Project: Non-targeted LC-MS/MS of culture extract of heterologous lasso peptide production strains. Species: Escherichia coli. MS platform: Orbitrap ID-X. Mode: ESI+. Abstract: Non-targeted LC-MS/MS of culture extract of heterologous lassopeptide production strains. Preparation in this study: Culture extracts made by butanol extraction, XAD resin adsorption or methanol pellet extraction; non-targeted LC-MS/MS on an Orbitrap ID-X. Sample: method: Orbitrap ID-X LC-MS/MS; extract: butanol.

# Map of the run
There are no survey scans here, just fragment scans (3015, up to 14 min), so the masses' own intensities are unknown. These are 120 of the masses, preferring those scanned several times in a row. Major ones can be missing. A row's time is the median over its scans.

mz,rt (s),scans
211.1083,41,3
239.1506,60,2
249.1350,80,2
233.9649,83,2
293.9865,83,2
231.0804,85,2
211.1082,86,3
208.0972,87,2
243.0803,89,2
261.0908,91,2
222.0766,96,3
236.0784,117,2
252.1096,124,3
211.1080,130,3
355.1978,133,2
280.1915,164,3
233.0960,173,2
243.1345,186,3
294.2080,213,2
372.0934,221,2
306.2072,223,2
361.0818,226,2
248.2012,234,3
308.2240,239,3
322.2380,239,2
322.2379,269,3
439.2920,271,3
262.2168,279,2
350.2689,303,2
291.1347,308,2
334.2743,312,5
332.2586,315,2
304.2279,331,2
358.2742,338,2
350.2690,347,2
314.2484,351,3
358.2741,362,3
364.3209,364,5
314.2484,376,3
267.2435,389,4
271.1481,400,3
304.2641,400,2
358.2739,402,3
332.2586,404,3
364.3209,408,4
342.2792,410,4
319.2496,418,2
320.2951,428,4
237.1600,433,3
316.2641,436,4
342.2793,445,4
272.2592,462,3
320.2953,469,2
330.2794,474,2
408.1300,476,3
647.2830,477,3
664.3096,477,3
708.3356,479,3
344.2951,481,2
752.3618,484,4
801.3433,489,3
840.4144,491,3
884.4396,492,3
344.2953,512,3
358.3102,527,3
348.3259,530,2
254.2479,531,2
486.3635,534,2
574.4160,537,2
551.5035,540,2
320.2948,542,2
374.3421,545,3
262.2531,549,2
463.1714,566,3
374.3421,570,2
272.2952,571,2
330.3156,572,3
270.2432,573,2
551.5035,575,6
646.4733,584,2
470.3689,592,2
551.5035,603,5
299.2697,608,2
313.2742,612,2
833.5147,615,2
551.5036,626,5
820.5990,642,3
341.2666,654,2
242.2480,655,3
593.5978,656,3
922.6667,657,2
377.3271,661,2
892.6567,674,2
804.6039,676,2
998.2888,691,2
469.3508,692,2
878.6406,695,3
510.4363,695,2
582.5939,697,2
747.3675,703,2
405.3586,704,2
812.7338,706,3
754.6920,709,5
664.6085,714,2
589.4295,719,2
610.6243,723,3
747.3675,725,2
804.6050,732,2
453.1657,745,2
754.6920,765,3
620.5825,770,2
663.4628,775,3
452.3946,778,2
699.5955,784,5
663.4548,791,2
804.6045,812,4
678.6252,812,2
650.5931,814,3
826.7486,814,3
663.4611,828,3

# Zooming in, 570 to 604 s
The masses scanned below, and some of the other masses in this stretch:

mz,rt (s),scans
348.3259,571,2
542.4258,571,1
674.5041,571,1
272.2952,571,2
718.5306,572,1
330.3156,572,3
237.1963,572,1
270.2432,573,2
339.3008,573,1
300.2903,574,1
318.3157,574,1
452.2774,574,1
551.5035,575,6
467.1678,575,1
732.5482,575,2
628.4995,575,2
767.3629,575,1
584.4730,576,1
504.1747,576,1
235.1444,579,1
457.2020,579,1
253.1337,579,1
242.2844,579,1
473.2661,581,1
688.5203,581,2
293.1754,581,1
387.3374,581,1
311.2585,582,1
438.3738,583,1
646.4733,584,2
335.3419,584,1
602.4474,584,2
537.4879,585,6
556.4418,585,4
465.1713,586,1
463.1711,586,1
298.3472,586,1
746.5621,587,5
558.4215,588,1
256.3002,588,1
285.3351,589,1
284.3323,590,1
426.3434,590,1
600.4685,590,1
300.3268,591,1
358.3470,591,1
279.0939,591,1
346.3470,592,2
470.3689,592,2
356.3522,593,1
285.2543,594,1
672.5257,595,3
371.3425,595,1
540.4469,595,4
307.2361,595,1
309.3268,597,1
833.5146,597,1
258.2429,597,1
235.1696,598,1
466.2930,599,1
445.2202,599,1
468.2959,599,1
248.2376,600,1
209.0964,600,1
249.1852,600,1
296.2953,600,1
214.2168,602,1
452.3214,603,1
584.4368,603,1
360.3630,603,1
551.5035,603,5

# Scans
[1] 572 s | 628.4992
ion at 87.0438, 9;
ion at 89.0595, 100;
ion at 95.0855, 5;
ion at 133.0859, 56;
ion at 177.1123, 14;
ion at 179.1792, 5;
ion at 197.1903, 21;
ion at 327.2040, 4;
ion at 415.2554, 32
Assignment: [M+NH4]+ of C32H66O10; a weak lead is CCCCCCCCCCCCCCOCCOCCOCCOCCOCCOCCOCCOCCOCCO or something close to it. Confidence 0.64. Class: Organooxygen compounds.
Assigned peaks: m/z 197.1903 C13H25O+ | m/z 179.1792 C13H23+ | m/z 177.1123 C8H17O4+ | m/z 133.0859 C6H13O3+ | m/z 95.0855 C7H11+ | m/z 89.0595 C4H9O2+ | m/z 87.0438 C4H7O2+

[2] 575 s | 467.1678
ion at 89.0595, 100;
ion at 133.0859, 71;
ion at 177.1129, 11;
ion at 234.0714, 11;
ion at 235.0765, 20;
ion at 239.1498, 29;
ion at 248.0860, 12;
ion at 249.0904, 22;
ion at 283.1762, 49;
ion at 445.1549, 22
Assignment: Low-mass fragments fit 133.0859 C6H13O3+, 89.0595 C4H9O2+. Possible markers: 133.0859 (polyethylene glycol unit), 89.0595 (polyethylene glycol unit). No formula scored well. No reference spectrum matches.

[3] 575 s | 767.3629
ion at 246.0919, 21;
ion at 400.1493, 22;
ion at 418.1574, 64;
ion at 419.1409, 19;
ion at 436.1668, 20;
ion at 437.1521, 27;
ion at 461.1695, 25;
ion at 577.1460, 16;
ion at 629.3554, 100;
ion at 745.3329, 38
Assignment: No formula scored well. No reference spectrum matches.

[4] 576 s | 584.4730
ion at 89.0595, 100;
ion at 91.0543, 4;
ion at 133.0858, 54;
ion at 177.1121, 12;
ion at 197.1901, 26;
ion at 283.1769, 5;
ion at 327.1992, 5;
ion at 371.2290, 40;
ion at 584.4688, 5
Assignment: [M+NH4]+ of C30H62O9; a weak lead is CCCCCCCCCCCCCCOCCOCCOCCOCCOCCOCCOCCOCCO or something close to it. Confidence 0.58.
Assigned peaks: m/z 584.4688 precursor | m/z 197.1901 C13H25O+ | m/z 177.1121 C8H17O4+ | m/z 133.0858 C6H13O3+ | m/z 91.0543 C7H7+ | m/z 89.0595 C4H9O2+

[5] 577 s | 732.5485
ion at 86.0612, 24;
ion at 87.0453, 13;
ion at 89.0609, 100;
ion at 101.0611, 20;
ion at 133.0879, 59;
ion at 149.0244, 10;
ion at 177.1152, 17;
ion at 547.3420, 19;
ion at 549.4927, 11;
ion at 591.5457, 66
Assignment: Composition C36H78NO13+; not identified further. This scan alone may not settle the call.

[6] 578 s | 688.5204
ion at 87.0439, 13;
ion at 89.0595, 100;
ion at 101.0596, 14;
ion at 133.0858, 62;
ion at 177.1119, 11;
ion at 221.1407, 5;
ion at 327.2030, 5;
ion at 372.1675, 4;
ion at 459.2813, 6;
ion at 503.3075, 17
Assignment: Ion C34H74NO12+, likely [M+NH4]+ of C34H70O12; structure open. Confidence 0.88. Class: Organooxygen compounds.
Ranked candidates for C34H70O12 [M+NH4]+: CCCCCCCCCCCCOCCOCCOCCOCCOCCOCCOCCOCCOCCOCCOCCO: 36% | CCCCCCCCCCC(C)OCCOCCOCCOCCOCCOCCOCCOCCOCCOCCOCCO (in silico): 4% | other: 60%
Assigned peaks: m/z 503.3075 C22H47O12+ | m/z 177.1119 C8H17O4+ | m/z 133.0858 C6H13O3+ | m/z 101.0596 C5H9O2+ | m/z 89.0595 C4H9O2+ | m/z 87.0439 C4H7O2+

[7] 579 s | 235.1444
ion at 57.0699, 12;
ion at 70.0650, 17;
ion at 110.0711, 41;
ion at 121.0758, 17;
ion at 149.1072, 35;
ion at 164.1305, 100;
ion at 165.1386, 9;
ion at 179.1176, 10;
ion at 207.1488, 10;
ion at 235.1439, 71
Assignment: Tentative composition C13H19N2O2+. Confidence 0.81.
Assigned peaks: m/z 235.1439 precursor | m/z 207.1488 C12H19N2O+ | m/z 179.1176 C10H15N2O+ | m/z 165.1386 C10H17N2+ | m/z 164.1305 C10H16N2+• | m/z 149.1072 C9H13N2+ | m/z 121.0758 C7H9N2+ | m/z 70.0650 C4H8N+ | m/z 57.0699 C4H9+

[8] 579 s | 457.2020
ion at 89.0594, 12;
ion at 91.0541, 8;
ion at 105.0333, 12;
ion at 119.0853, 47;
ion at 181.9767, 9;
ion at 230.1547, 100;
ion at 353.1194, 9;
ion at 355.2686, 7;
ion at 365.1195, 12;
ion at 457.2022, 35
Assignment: Low-mass fragments fit 119.0853 C9H11+, 91.0541 C7H7+, 89.0594 C4H9O2+. No formula scored well. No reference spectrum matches.

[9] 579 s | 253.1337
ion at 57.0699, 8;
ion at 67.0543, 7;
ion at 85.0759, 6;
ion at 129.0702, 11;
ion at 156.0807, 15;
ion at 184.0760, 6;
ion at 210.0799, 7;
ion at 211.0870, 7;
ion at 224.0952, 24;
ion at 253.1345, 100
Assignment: Composition C16H17N2O+; not identified further. Confidence 0.97.
Assigned peaks: m/z 253.1345 precursor | m/z 211.0870 C13H11N2O+ | m/z 184.0760 C12H10NO+ | m/z 156.0807 C11H10N+ | m/z 129.0702 C10H9+ | m/z 85.0759 C4H9N2+ | m/z 67.0543 C5H7+ | m/z 57.0699 C4H9+

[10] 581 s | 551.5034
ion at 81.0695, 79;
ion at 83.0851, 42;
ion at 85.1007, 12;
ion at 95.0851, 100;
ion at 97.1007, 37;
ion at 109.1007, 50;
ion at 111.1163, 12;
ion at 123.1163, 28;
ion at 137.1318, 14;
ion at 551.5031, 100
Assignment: Tentative composition C35H67O4+. Confidence 0.70. Class: Glycerolipids.
Assigned peaks: m/z 551.5031 precursor | m/z 137.1318 C10H17+ | m/z 123.1163 C9H15+ | m/z 111.1163 C8H15+ | m/z 109.1007 C8H13+ | m/z 97.1007 C7H13+ | m/z 95.0851 C7H11+ | m/z 85.1007 C6H13+ | m/z 83.0851 C6H11+ | m/z 81.0695 C6H9+

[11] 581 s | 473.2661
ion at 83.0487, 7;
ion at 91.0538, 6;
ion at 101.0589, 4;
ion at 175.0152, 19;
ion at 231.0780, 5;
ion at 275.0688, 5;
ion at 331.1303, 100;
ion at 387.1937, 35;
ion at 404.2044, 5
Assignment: Low-mass fragments fit 91.0538 C7H7+, 83.0487 C5H7O+. No formula scored well. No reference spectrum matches.

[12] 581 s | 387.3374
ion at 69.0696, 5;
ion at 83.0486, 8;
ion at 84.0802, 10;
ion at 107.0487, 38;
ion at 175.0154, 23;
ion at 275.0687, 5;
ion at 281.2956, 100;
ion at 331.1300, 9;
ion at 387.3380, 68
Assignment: Ion C25H43N2O+, likely [M+H]+ of C25H42N2O; structure open. Confidence 0.72.
Assigned peaks: m/z 387.3380 precursor | m/z 281.2956 C18H37N2+ | m/z 107.0487 C7H7O+ | m/z 84.0802 C5H10N+ | m/z 83.0486 C5H7O+ | m/z 69.0696 C5H9+

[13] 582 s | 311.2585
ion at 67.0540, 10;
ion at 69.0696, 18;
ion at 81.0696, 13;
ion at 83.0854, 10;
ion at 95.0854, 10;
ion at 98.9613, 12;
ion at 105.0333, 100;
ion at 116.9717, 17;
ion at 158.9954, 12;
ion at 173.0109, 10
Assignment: Composition C19H35O3+; not identified further. Confidence 0.95.
Ranked candidates for C19H34O3 [M+H]+: S-Methoprene, COC(C)(C)CCCC(C)CC=CC(C)=CC(=O)OC(C)C: 21% | other: 79%
Assigned peaks: m/z 105.0333 C7H5O+ | m/z 95.0854 C7H11+ | m/z 83.0854 C6H11+ | m/z 81.0696 C6H9+ | m/z 69.0696 C5H9+ | m/z 67.0540 C5H7+

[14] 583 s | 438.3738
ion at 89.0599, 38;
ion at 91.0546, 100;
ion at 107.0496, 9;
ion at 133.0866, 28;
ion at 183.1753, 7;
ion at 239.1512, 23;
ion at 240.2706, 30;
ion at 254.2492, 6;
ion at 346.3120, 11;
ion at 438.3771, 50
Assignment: Low-mass fragments fit 107.0496 C7H7O+, 91.0546 C7H7+, 89.0599 C4H9O2+. Possible markers: 91.0546 (benzyl or tropylium), 89.0599 (polyethylene glycol unit). No formula scored well. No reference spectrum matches.

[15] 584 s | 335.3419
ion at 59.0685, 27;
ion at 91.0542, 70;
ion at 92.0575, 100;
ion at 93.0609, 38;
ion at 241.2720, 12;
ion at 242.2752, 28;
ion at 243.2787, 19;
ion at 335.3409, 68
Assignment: Tentative composition C22H43N2+. This ion alone may not settle the call. Much of the strong signal is not assigned to this ion.

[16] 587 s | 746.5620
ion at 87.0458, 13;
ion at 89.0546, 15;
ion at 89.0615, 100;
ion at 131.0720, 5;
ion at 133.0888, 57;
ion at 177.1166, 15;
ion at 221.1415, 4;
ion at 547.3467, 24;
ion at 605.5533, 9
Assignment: Tentative composition C37H80NO13+. Much of the strong signal is not assigned to this ion.

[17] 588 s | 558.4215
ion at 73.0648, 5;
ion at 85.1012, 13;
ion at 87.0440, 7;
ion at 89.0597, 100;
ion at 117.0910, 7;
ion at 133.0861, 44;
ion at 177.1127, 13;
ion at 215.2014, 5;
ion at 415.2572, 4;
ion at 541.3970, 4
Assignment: [M+NH4]+ of C27H56O10; best candidate, uncertain: CCCCCCCCCOCCOCCOCCOCCOCCOCCOCCOCCOCCO. Confidence 0.70. Class: Organooxygen compounds.
Ranked candidates for C27H56O10 [M+NH4]+: CCCCCCCCCOCCOCCOCCOCCOCCOCCOCCOCCOCCO: 70% | other: 30%
Assigned peaks: m/z 177.1127 C8H17O4+ | m/z 133.0861 C6H13O3+ | m/z 117.0910 C6H13O2+ | m/z 89.0597 C4H9O2+ | m/z 87.0440 C4H7O2+ | m/z 85.1012 C6H13+ | m/z 73.0648 C4H9O+

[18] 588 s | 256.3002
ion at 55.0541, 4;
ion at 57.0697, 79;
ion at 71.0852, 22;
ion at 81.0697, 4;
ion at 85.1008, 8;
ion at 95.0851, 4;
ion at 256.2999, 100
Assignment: Composition C17H38N+; not identified further. Confidence 1.00. Class: Organonitrogen compounds.
Assigned peaks: m/z 256.2999 precursor | m/z 85.1008 C6H13+ | m/z 71.0852 C5H11+ | m/z 57.0697 C4H9+ | m/z 55.0541 C4H7+

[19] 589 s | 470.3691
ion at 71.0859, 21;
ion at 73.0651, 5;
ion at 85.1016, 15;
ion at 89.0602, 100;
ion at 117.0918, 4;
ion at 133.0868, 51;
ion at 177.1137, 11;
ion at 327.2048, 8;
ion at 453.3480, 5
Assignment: [M+NH4]+ of C23H48O8; best candidate, uncertain: CCCCCCCCCOCCOCCOCCOCCOCCOCCOCCO. Confidence 0.61. Class: Organooxygen compounds.
Ranked candidates for C23H48O8 [M+NH4]+: CCCCCCCCCOCCOCCOCCOCCOCCOCCOCCO: 61% | other: 39%
Assigned peaks: m/z 177.1137 C11H15NO+• | m/z 117.0918 C6H13O2+ | m/z 89.0602 C4H9O2+ | m/z 85.1016 C6H13+ | m/z 73.0651 C4H9O+ | m/z 71.0859 C5H11+

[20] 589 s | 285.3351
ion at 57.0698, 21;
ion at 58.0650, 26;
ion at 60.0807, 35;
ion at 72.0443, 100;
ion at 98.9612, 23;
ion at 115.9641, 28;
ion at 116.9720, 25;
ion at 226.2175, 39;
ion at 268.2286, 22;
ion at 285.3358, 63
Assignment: Composition C19H42N+; not identified further. The selected precursor is its M+1 isotope peak.

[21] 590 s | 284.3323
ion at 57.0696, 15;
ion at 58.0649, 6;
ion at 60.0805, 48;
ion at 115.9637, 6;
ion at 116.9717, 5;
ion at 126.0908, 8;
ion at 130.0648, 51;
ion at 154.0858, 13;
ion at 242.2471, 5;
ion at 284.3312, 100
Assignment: Ion C19H42N+, likely [M]+ of C19H42N; structure open.

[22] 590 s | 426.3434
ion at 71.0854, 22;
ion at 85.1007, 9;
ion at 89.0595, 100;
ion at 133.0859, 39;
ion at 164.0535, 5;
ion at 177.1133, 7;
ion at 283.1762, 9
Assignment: [M+NH4]+ of C21H44O7; a weak lead is CCCCCCCCCOCCOCCOCCOCCOCCOCCO or something close to it. Confidence 0.51. Class: Organooxygen compounds.
Ranked candidates for C21H44O7 [M+NH4]+: CCCCCCCCCOCCOCCOCCOCCOCCOCCO: 37% | CC(C)CCCCCCOCCOCCOCCOCCOCCOCCO (in silico): 4% | other: 59%
Assigned peaks: m/z 133.0859 C6H13O3+ | m/z 89.0595 C4H9O2+ | m/z 85.1007 C6H13+ | m/z 71.0854 C5H11+

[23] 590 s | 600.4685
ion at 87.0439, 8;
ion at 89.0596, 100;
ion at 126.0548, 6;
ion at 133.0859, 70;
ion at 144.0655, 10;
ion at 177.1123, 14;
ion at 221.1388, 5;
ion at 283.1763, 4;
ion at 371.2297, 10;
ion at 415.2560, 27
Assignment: [M+NH4]+ of C30H62O10; probably Polidocanol, CCCCCCCCCCCCOCCOCCOCCOCCOCCOCCOCCOCCOCCO or a near isomer. Confidence 0.85. Class: Organooxygen compounds.
Assigned peaks: m/z 221.1388 C10H21O5+ | m/z 177.1123 C8H17O4+ | m/z 133.0859 C6H13O3+ | m/z 89.0596 C4H9O2+ | m/z 87.0439 C4H7O2+

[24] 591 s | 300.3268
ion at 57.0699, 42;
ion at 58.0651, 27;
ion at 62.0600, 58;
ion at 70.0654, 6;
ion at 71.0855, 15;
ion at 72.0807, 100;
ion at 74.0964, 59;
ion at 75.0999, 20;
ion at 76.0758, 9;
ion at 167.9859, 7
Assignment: Ion C19H42NO+, likely [M+H]+ of C19H41NO; structure open. Confidence 0.73.
Assigned peaks: m/z 76.0758 C3H10NO+ | m/z 74.0964 C4H12N+ | m/z 72.0807 C4H10N+ | m/z 71.0855 C5H11+ | m/z 70.0654 C4H8N+ | m/z 62.0600 C2H8NO+ | m/z 58.0651 C3H8N+ | m/z 57.0699 C4H9+

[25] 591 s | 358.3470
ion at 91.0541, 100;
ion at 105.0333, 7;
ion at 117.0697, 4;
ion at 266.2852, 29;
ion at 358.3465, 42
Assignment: [M]+ of C25H44N; a weak lead is benzyl-[(E)-hexadec-9-enyl]-dimethylazanium, CCCCCCC=CCCCCCCCC[N+](C)(C)Cc1ccccc1 or something close to it. Confidence 0.56.
Assigned peaks: m/z 358.3465 precursor | m/z 117.0697 C9H9+ | m/z 91.0541 C7H7+

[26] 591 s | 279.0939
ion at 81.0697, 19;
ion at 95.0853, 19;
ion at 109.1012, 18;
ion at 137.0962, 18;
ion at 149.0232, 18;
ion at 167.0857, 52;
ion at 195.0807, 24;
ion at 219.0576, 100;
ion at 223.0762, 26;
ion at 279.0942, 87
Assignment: Composition C18H16OP+; not identified further.

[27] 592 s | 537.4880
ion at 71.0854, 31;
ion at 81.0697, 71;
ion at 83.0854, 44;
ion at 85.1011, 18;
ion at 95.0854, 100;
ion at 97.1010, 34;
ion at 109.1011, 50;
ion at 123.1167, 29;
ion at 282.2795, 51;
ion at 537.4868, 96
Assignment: Low-mass fragments fit 123.1167 C9H15+, 109.1011 C8H13+, 97.1010 C7H13+, 95.0854 C7H11+, 85.1011 C6H13+, 83.0854 C6H11+, 81.0697 C6H9+, 71.0854 C5H11+. No formula scored well. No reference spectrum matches.

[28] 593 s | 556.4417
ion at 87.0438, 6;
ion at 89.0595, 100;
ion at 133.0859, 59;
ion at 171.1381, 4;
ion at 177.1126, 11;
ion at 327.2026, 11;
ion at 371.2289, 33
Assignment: [M+NH4]+ of C28H58O9; probably Octaethylene glycol monododecyl ether, CCCCCCCCCCCCOCCOCCOCCOCCOCCOCCOCCOCCO or a near isomer. Confidence 0.73. Class: Organooxygen compounds.
Assigned peaks: m/z 177.1126 C8H17O4+ | m/z 171.1381 C10H19O2+ | m/z 133.0859 C6H13O3+ | m/z 89.0595 C4H9O2+ | m/z 87.0438 C4H7O2+

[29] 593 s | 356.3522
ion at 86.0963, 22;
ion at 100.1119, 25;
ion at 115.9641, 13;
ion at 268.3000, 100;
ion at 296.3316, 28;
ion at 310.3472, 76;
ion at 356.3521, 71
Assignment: [M+H]+ of C22H45NO2; a weak lead is 2-(hexadecylamino)-3-methylpentanoic acid, CCCCCCCCCCCCCCCCNC(C(=O)O)C(C)CC or something close to it. Confidence 0.51. Class: Carboxylic acids and derivatives.
Assigned peaks: m/z 356.3521 precursor | m/z 310.3472 C21H44N+ | m/z 296.3316 C20H42N+ | m/z 268.3000 C18H38N+ | m/z 100.1119 C6H14N+ | m/z 86.0963 C5H12N+

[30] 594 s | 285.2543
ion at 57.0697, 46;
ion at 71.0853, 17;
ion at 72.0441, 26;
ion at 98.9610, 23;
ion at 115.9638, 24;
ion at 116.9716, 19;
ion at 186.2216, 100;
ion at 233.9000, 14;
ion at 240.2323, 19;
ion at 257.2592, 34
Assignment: Tentative composition C16H33N2O2+. Confidence 0.82.
Ranked candidates for C16H32N2O2 [M+H]+: 2-acetamido-N-dodecylacetamide, CCCCCCCCCCCCNC(=O)CNC(C)=O: 14% | N'-dodecylbutanediamide, CCCCCCCCCCCCNC(=O)CCC(N)=O: 6% | other: 80%
Assigned peaks: m/z 257.2592 C15H33N2O+ | m/z 240.2323 C15H30NO+ | m/z 186.2216 C12H28N+ | m/z 72.0441 C3H6NO+ | m/z 71.0853 C5H11+ | m/z 57.0697 C4H9+

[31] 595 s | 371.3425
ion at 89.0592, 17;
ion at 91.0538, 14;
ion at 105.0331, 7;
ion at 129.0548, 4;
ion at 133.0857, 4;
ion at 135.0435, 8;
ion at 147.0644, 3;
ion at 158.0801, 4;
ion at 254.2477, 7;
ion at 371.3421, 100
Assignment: Low-mass fragments fit 133.0857 C6H13O3+, 129.0548 C6H9O3+, 91.0538 C7H7+, 89.0592 C4H9O2+. Possible markers: 133.0857 (polyethylene glycol unit), 91.0538 (benzyl or tropylium), 89.0592 (polyethylene glycol unit). No formula scored well. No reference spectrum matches.

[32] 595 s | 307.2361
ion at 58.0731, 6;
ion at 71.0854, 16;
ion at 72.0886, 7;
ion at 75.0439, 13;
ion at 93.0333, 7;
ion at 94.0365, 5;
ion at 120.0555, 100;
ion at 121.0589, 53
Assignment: Tentative composition C16H32N2NaO2+. This ion alone may not settle the call.

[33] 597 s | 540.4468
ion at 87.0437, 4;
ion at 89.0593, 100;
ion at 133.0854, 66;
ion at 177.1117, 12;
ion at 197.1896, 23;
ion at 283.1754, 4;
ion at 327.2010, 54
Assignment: [M+NH4]+ of C28H58O8; a weak lead is CCCCCCCCCCCCCCOCCOCCOCCOCCOCCOCCOCCO or something close to it. Confidence 0.59. Class: Organooxygen compounds.
Assigned peaks: m/z 327.2010 C14H31O8+ | m/z 283.1754 C12H27O7+ | m/z 197.1896 C13H25O+ | m/z 87.0437 C4H7O2+

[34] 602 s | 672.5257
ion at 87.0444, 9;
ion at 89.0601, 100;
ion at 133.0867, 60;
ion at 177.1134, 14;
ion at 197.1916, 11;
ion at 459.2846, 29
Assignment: Low-mass fragments fit 89.0601 C4H9O2+, 87.0444 C4H7O2+. Possible markers: 89.0601 (polyethylene glycol unit). No formula scored well. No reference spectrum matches.

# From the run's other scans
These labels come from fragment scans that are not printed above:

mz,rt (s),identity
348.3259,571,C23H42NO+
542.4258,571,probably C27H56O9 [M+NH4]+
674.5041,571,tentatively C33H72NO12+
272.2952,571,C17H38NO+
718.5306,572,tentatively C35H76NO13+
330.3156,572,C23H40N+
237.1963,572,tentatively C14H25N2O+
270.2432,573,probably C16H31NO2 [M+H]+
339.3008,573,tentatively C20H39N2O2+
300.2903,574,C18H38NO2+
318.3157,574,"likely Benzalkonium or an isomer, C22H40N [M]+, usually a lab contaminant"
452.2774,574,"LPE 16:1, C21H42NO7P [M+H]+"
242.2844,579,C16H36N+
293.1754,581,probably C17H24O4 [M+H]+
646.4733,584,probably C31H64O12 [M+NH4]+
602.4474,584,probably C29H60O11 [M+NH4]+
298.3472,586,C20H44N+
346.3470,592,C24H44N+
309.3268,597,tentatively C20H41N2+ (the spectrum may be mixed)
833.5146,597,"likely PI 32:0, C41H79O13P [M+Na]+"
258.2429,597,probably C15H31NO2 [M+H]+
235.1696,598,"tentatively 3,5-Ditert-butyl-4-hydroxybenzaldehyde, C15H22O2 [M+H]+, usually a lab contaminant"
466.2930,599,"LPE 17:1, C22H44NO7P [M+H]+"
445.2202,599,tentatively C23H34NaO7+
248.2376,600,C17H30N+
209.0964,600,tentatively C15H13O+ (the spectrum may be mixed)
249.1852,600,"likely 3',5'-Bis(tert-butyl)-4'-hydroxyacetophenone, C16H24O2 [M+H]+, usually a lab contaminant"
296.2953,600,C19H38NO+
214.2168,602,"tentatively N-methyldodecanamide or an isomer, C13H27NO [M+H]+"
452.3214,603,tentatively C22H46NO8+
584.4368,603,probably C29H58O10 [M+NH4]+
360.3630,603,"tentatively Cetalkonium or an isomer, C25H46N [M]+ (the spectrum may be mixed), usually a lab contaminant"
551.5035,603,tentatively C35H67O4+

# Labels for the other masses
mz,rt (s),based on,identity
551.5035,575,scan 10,tentatively C35H67O4+
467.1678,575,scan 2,not assigned
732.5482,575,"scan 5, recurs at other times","probably C36H78NO13+ (perhaps background, or a peak's tail)"
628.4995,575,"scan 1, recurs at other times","tentatively CCCCCCCCCCCCCCOCCOCCOCCOCCOCCOCCOCCOCCOCCO or an isomer, C32H66O10 [M+NH4]+, usually a lab contaminant (perhaps background, or a peak's tail)"
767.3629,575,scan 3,not assigned
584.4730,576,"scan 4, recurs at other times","tentatively CCCCCCCCCCCCCCOCCOCCOCCOCCOCCOCCOCCOCCO or an isomer, C30H62O9 [M+NH4]+, usually a lab contaminant (perhaps background, or a peak's tail)"
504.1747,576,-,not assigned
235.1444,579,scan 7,tentatively C13H19N2O2+
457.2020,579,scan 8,not assigned
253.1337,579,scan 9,C16H17N2O+
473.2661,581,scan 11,not assigned
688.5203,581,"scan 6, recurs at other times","probably C34H70O12 [M+NH4]+ (perhaps background, or a peak's tail)"
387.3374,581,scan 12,probably C25H42N2O [M+H]+
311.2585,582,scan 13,C19H35O3+
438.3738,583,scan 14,not assigned
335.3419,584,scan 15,tentatively C22H43N2+ (the spectrum may be mixed)
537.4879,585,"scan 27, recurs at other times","not assigned (perhaps background, or a peak's tail)"
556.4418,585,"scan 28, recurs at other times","likely Octaethylene glycol monododecyl ether or an isomer, C28H58O9 [M+NH4]+, usually a lab contaminant (perhaps background, or a peak's tail)"
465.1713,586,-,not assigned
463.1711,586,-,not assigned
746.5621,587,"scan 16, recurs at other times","tentatively C37H80NO13+ (the spectrum may be mixed) (perhaps background, or a peak's tail)"
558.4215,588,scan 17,"tentatively CCCCCCCCCOCCOCCOCCOCCOCCOCCOCCOCCOCCO, C27H56O10 [M+NH4]+, usually a lab contaminant"
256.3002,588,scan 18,C17H38N+
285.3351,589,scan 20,perhaps an isotope peak of C19H42N+
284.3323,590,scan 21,probably C19H42N [M]+
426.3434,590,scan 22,"tentatively CCCCCCCCCOCCOCCOCCOCCOCCOCCO or an isomer, C21H44O7 [M+NH4]+, usually a lab contaminant"
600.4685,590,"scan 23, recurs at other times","likely Polidocanol or an isomer, C30H62O10 [M+NH4]+, usually a lab contaminant (perhaps background, or a peak's tail)"
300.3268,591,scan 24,probably C19H41NO [M+H]+
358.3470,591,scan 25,"tentatively benzyl-[(E)-hexadec-9-enyl]-dimethylazanium or an isomer, C25H44N [M]+, usually a lab contaminant"
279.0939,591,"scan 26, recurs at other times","probably C18H16OP+ (perhaps background, or a peak's tail)"
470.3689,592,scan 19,"tentatively CCCCCCCCCOCCOCCOCCOCCOCCOCCOCCO, C23H48O8 [M+NH4]+, usually a lab contaminant"
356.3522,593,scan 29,"tentatively 2-(hexadecylamino)-3-methylpentanoic acid or an isomer, C22H45NO2 [M+H]+"
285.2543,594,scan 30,tentatively C16H33N2O2+
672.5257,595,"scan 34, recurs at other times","not assigned (perhaps background, or a peak's tail)"
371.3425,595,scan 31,not assigned
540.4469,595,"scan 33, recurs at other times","tentatively CCCCCCCCCCCCCCOCCOCCOCCOCCOCCOCCOCCO or an isomer, C28H58O8 [M+NH4]+, usually a lab contaminant (perhaps background, or a peak's tail)"
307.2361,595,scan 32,tentatively C16H32N2NaO2+
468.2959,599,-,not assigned